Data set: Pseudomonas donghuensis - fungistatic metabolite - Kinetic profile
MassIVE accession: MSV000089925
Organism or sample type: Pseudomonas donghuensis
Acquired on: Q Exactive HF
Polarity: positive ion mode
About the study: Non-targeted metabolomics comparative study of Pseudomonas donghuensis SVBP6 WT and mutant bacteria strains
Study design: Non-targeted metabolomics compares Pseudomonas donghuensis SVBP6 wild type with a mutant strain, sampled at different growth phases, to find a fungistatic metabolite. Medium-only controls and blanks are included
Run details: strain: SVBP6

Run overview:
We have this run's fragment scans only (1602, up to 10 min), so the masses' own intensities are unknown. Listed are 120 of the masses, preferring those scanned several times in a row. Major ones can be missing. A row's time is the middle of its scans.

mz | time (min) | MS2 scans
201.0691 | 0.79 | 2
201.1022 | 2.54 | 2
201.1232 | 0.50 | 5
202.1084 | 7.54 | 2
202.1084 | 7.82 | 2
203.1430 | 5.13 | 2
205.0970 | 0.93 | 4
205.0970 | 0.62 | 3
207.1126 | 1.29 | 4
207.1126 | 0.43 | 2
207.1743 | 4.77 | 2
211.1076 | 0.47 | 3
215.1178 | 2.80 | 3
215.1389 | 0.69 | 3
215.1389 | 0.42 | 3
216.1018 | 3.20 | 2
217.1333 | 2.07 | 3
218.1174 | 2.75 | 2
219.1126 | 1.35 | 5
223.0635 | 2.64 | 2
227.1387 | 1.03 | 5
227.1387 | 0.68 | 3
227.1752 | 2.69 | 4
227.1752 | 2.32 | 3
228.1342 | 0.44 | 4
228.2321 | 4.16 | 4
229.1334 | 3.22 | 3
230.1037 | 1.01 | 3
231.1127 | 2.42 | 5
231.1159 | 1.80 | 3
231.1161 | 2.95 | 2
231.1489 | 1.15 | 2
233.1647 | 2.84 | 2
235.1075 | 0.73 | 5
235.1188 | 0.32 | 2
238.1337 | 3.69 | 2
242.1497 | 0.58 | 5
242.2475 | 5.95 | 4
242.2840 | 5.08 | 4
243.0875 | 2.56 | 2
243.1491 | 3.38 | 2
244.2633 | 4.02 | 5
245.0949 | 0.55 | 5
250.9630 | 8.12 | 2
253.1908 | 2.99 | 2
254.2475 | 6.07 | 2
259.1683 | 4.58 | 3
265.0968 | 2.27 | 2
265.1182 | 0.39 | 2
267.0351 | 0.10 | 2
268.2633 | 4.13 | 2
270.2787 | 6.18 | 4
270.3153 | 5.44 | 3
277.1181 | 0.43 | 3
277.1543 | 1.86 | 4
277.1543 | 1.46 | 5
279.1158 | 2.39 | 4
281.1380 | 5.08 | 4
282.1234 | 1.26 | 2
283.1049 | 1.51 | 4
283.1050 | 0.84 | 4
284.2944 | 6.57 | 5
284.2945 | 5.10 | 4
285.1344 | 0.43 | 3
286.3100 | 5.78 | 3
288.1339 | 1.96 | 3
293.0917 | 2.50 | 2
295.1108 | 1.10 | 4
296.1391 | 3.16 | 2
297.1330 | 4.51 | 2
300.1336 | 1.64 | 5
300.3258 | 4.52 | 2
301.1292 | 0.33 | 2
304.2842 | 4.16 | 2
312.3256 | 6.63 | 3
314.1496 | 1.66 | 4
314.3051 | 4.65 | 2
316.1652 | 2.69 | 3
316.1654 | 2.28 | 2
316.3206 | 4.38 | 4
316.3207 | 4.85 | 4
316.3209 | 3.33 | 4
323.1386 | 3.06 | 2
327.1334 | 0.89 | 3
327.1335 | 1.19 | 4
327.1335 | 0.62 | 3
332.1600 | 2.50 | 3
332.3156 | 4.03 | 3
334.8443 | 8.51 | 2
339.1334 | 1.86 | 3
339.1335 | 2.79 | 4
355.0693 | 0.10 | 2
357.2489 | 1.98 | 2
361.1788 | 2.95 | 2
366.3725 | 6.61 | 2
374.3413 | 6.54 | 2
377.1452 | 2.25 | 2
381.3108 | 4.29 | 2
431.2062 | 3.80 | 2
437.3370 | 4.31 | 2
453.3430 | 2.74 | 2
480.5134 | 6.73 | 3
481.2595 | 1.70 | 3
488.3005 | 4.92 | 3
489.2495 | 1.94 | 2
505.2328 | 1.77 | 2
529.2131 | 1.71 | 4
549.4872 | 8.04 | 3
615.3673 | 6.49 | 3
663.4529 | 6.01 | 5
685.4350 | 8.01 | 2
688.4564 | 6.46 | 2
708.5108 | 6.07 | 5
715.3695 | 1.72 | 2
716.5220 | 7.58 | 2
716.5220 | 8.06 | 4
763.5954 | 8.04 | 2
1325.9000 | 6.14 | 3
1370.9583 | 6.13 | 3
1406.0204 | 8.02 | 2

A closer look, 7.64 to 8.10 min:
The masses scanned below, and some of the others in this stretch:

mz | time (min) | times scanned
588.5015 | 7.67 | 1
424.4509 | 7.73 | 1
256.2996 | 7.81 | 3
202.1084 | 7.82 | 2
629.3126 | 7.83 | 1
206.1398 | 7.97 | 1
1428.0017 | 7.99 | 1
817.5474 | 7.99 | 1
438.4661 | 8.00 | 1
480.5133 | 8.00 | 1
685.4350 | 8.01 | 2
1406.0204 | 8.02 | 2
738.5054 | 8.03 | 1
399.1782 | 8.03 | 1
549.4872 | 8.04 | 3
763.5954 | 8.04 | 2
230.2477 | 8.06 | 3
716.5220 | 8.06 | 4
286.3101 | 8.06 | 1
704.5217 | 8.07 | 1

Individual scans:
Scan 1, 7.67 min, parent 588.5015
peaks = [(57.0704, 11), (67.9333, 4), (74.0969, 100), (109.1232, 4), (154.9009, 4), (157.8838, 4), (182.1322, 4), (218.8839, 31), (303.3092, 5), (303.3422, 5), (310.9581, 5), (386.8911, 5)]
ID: Low-mass fragments fit 74.0969 C4H12N+, 57.0704 C4H9+. No formula scored well. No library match.

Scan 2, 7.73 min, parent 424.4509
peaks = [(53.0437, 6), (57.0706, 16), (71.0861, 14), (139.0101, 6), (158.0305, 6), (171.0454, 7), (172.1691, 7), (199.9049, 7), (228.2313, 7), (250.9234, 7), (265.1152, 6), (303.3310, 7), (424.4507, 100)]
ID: Best ion formula, uncertain: C28H58NO+.

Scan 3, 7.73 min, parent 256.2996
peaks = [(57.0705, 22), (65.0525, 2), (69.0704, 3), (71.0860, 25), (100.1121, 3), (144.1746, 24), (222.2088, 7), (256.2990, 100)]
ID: Composition C17H38N+; not identified further. Confidence 1.00. Likely class: Organonitrogen compounds.
Fragment ions:
256.2990 = precursor
144.1746 = C9H22N+ (loss of C8H16)
100.1121 = C6H14N+ (loss of C11H24)
71.0860 = C5H11+ (loss of C12H27N)
69.0704 = C5H9+
57.0705 = C4H9+ (loss of C13H29N)

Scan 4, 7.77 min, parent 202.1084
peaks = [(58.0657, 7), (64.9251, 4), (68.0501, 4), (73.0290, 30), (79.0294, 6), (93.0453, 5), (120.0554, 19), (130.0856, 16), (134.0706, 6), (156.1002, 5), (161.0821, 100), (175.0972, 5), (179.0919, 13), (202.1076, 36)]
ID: Composition C10H12N5+; not identified further. This scan alone may not settle the call. Confidence 0.97.
Fragment ions:
202.1076 = precursor
175.0972 = C9H11N4+ (loss of HCN)
161.0821 = C8H9N4+ (loss of C2H3N)
134.0706 = C7H8N3+ (loss of C3H4N2)
120.0554 = C6H6N3+ (loss of C4H6N2)
93.0453 = C5H5N2+ (loss of C5H7N3)
79.0294 = C4H3N2+ (loss of C6H9N3)
68.0501 = C4H6N+ (loss of C6H6N4)
58.0657 = C3H8N+ (loss of C7H4N4)

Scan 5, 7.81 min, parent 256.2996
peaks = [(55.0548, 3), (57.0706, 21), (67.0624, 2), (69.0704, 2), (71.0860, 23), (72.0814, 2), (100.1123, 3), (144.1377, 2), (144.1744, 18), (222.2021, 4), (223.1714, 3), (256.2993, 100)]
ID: Composition C17H38N+; not identified further. Confidence 1.00.
Fragment ions:
256.2993 = precursor
144.1744 = C9H22N+ (loss of C8H16)
100.1123 = C6H14N+ (loss of C11H24)
72.0814 = C4H10N+ (loss of C13H28)
71.0860 = C5H11+ (loss of C12H27N)
69.0704 = C5H9+
57.0706 = C4H9+ (loss of C13H29N)
55.0548 = C4H7+

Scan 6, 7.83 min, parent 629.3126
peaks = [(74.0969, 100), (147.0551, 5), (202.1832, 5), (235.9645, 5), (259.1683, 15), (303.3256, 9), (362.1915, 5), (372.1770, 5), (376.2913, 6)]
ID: Low-mass fragments fit 147.0551 C8H7N2O+, 74.0969 C4H12N+. No formula scored well. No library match.

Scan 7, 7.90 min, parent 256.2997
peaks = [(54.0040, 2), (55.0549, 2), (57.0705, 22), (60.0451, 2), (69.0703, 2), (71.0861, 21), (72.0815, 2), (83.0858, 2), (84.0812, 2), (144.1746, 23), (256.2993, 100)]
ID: Composition C17H38N+; not identified further. Confidence 1.00. Likely class: Organonitrogen compounds.
Fragment ions:
256.2993 = precursor
144.1746 = C9H22N+ (loss of C8H16)
83.0858 = C6H11+
72.0815 = C4H10N+ (loss of C13H28)
71.0861 = C5H11+ (loss of C12H27N)
69.0703 = C5H9+
57.0705 = C4H9+ (loss of C13H29N)
55.0549 = C4H7+

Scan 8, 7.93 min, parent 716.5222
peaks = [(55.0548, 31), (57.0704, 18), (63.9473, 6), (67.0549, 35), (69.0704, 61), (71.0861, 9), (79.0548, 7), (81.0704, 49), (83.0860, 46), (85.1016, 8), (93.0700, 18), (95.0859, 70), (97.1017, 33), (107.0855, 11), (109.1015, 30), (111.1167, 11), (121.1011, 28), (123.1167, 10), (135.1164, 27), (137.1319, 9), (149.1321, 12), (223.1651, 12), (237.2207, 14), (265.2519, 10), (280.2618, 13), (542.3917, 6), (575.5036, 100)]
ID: [M+H]+ of PE 34:2, C39H74NO8P (rule-based lipid annotation).
Fragment ions:
575.5036 = C37H67O4+ (loss of C2H8NO4P)
265.2519 = C18H33O+
237.2207 = C16H29O+
149.1321 = C11H17+
137.1319 = C10H17+
135.1164 = C10H15+
123.1167 = C9H15+
121.1011 = C9H13+
111.1167 = C8H15+
109.1015 = C8H13+
107.0855 = C8H11+
97.1017 = C7H13+
95.0859 = C7H11+
93.0700 = C7H9+
85.1016 = C6H13+
83.0860 = C6H11+
81.0704 = C6H9+
79.0548 = C6H7+
71.0861 = C5H11+
69.0704 = C5H9+
67.0549 = C5H7+
57.0704 = C4H9+
55.0548 = C4H7+

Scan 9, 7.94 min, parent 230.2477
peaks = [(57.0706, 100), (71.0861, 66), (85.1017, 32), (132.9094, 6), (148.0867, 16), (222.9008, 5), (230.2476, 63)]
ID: Composition C14H32NO+; not identified further. Confidence 1.00.
Fragment ions:
230.2476 = precursor
85.1017 = C6H13+ (loss of C8H19NO)
71.0861 = C5H11+ (loss of C9H21NO)
57.0706 = C4H9+ (loss of C10H23NO)

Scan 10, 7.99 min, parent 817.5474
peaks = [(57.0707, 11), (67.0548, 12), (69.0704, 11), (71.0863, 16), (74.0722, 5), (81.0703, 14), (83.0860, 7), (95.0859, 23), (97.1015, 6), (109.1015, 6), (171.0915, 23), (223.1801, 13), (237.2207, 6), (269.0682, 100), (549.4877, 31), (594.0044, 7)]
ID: Low-mass fragments fit 171.0915 C11H11N2+, 109.1015 C8H13+, 97.1015 C7H13+, 95.0859 C7H11+, 83.0860 C6H11+, 81.0703 C6H9+, 69.0704 C5H9+. No formula scored well. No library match.

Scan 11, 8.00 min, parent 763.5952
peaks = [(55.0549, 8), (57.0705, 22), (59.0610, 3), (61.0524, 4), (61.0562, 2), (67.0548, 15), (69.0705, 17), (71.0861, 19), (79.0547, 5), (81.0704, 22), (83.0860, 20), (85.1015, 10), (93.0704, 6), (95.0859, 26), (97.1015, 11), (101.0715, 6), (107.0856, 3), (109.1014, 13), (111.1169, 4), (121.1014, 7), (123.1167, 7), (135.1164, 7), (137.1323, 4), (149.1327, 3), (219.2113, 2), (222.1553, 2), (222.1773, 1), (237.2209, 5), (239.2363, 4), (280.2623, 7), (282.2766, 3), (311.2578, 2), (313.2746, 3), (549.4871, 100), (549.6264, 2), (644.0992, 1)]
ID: A weak lead: PE 36:1, C41H80NO8P, [M+NH4]+. Confidence 0.67.
Fragment ions:
549.4871 = C35H65O4+
239.2363 = C16H31O+
237.2209 = C16H29O+
135.1164 = C10H15+
123.1167 = C9H15+
121.1014 = C9H13+
109.1014 = C8H13+
101.0715 = C4H9N2O+
97.1015 = C7H13+
95.0859 = C7H11+
93.0704 = C7H9+
85.1015 = C6H13+
83.0860 = C6H11+
81.0704 = C6H9+
79.0547 = C6H7+
71.0861 = C5H11+
69.0705 = C5H9+
67.0548 = C5H7+
57.0705 = C4H9+
55.0549 = C4H7+

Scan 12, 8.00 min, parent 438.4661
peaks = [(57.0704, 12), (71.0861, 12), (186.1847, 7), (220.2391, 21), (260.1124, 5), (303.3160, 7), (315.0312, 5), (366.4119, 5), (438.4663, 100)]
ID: Composition C29H60NO+; not identified further. This scan alone may not settle the call.

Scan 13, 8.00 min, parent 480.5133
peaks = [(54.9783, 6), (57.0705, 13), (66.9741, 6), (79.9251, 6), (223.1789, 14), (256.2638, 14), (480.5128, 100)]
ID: Best ion formula, uncertain: C32H66NO+.

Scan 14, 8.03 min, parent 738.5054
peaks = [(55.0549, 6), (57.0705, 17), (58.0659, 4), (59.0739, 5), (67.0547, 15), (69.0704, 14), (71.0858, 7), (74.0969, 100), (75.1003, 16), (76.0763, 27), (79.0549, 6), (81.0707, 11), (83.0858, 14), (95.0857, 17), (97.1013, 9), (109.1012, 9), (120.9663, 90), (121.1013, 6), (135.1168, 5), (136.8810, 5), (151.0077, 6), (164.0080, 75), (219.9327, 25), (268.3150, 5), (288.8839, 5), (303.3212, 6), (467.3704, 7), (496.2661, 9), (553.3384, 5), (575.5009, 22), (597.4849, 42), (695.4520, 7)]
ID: Elutes with scan 8, and together they fit one molecule, C39H74NO8P, as [M+H]+ there and [M+Na]+ here. So this ion is probably C39H74NNaO8P+.
Fragment ions:
597.4849 = C37H66NaO4+ (loss of C2H8NO4P)
575.5009 = C35H68NaO4+ (loss of C4H6NO4P)
467.3704 = C26H52NaO5+
164.0080 = C2H8NNaO4P+
135.1168 = C10H15+
121.1013 = C9H13+
109.1012 = C8H13+
97.1013 = C7H13+
95.0857 = C7H11+
83.0858 = C6H11+
81.0707 = C6H9+
79.0549 = C6H7+
76.0763 = C3H10NO+
74.0969 = C4H12N+
71.0858 = C5H11+
69.0704 = C5H9+
67.0547 = C5H7+
58.0659 = C3H8N+
57.0705 = C4H9+
55.0549 = C4H7+

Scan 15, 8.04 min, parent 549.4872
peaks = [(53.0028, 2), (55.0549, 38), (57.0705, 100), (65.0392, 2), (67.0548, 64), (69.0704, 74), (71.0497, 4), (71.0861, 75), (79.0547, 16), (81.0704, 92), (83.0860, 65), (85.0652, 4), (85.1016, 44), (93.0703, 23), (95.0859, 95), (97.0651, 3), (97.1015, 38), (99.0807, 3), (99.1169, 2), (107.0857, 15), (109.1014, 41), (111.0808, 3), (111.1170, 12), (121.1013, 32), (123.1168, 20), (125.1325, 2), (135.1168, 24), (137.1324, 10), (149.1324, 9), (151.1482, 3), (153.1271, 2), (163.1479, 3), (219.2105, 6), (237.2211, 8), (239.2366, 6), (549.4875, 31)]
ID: Likely formula C35H66O5 ([M+H-H2O]+, ion C35H65O4+). Confidence 0.97. Likely class: Glycerolipids.
Fragment ions:
549.4875 = precursor
239.2366 = C16H31O+
237.2211 = C16H29O+
219.2105 = C16H27+
149.1324 = C11H17+
137.1324 = C10H17+
135.1168 = C10H15+
123.1168 = C9H15+
121.1013 = C9H13+
111.1170 = C8H15+
109.1014 = C8H13+
107.0857 = C8H11+
97.1015 = C7H13+
95.0859 = C7H11+
93.0703 = C7H9+
85.1016 = C6H13+
83.0860 = C6H11+
81.0704 = C6H9+
79.0547 = C6H7+
71.0861 = C5H11+
69.0704 = C5H9+
67.0548 = C5H7+
57.0705 = C4H9+
55.0549 = C4H7+

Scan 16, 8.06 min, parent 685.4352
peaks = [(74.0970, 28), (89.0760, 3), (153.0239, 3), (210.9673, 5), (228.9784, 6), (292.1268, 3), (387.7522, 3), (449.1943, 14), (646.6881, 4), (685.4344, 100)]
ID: Composition C42H63NaO4P+; not identified further. This ion alone may not settle the call.

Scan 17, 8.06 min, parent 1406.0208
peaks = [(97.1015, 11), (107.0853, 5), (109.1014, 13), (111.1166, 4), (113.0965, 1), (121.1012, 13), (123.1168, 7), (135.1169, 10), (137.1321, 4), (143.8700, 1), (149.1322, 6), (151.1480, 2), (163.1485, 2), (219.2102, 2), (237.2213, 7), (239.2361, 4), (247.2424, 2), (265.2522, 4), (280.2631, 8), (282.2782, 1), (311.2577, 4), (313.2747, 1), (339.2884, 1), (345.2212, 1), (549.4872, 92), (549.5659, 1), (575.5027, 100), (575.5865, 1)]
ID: Low-mass fragments fit 149.1322 C11H17+, 135.1169 C10H15+, 123.1168 C9H15+, 121.1012 C9H13+, 109.1014 C8H13+, 97.1015 C7H13+. No formula scored well. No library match.

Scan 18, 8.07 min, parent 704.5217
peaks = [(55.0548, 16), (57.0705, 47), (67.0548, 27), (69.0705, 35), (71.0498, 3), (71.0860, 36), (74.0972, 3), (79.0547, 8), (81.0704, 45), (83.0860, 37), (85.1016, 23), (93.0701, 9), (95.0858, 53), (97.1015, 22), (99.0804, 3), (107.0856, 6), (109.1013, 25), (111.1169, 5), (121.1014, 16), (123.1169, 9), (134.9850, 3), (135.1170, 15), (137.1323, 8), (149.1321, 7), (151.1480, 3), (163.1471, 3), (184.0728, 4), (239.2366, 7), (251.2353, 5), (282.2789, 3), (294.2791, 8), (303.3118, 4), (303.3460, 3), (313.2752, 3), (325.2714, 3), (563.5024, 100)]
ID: Level 3: PE 33:1 | C38H74NO8P | [M+H]+. Only the total of carbons and double bonds is known.
Fragment ions:
563.5024 = C36H67O4+ (loss of C2H8NO4P)
294.2791 = C19H36NO+
239.2366 = C16H31O+
149.1321 = C11H17+
137.1323 = C10H17+
135.1170 = C10H15+
123.1169 = C9H15+
121.1014 = C9H13+
111.1169 = C8H15+
109.1013 = C8H13+
107.0856 = C8H11+
97.1015 = C7H13+
95.0858 = C7H11+
93.0701 = C7H9+
85.1016 = C6H13+
83.0860 = C6H11+
81.0704 = C6H9+
79.0547 = C6H7+
71.0860 = C5H11+
69.0705 = C5H9+
67.0548 = C5H7+
57.0705 = C4H9+
55.0548 = C4H7+

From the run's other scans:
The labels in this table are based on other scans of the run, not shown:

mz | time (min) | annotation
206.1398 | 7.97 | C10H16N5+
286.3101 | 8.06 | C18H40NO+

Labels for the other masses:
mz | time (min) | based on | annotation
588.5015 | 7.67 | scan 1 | unknown
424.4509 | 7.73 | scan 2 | tentatively C28H58NO+
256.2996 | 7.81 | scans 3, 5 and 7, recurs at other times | C17H38N+ (perhaps background, or a peak's tail)
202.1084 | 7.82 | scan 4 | probably C10H12N5+
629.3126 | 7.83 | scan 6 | unknown
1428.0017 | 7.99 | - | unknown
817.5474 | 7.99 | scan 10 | unknown
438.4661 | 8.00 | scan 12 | probably C29H60NO+
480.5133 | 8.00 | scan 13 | tentatively C32H66NO+
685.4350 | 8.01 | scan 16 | probably C42H63NaO4P+
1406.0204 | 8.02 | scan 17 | unknown
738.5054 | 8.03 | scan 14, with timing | probably [M+Na]+ of the molecule that gives 716.5220 (PE 34:2)
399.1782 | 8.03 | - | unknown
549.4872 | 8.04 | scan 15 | probably C35H66O5 [M+H-H2O]+
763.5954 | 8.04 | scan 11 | tentatively PE 36:1, C41H80NO8P [M+NH4]+
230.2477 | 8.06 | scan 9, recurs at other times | C14H32NO+ (perhaps background, or a peak's tail)
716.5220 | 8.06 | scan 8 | PE 34:2, C39H74NO8P [M+H]+
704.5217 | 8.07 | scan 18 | PE 33:1, C38H74NO8P [M+H]+

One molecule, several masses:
- At 8.06 min, 2 masses probably come from one molecule, PE 34:2 (C39H74NO8P): 716.5220 [M+H]+ and 738.5054 [M+Na]+.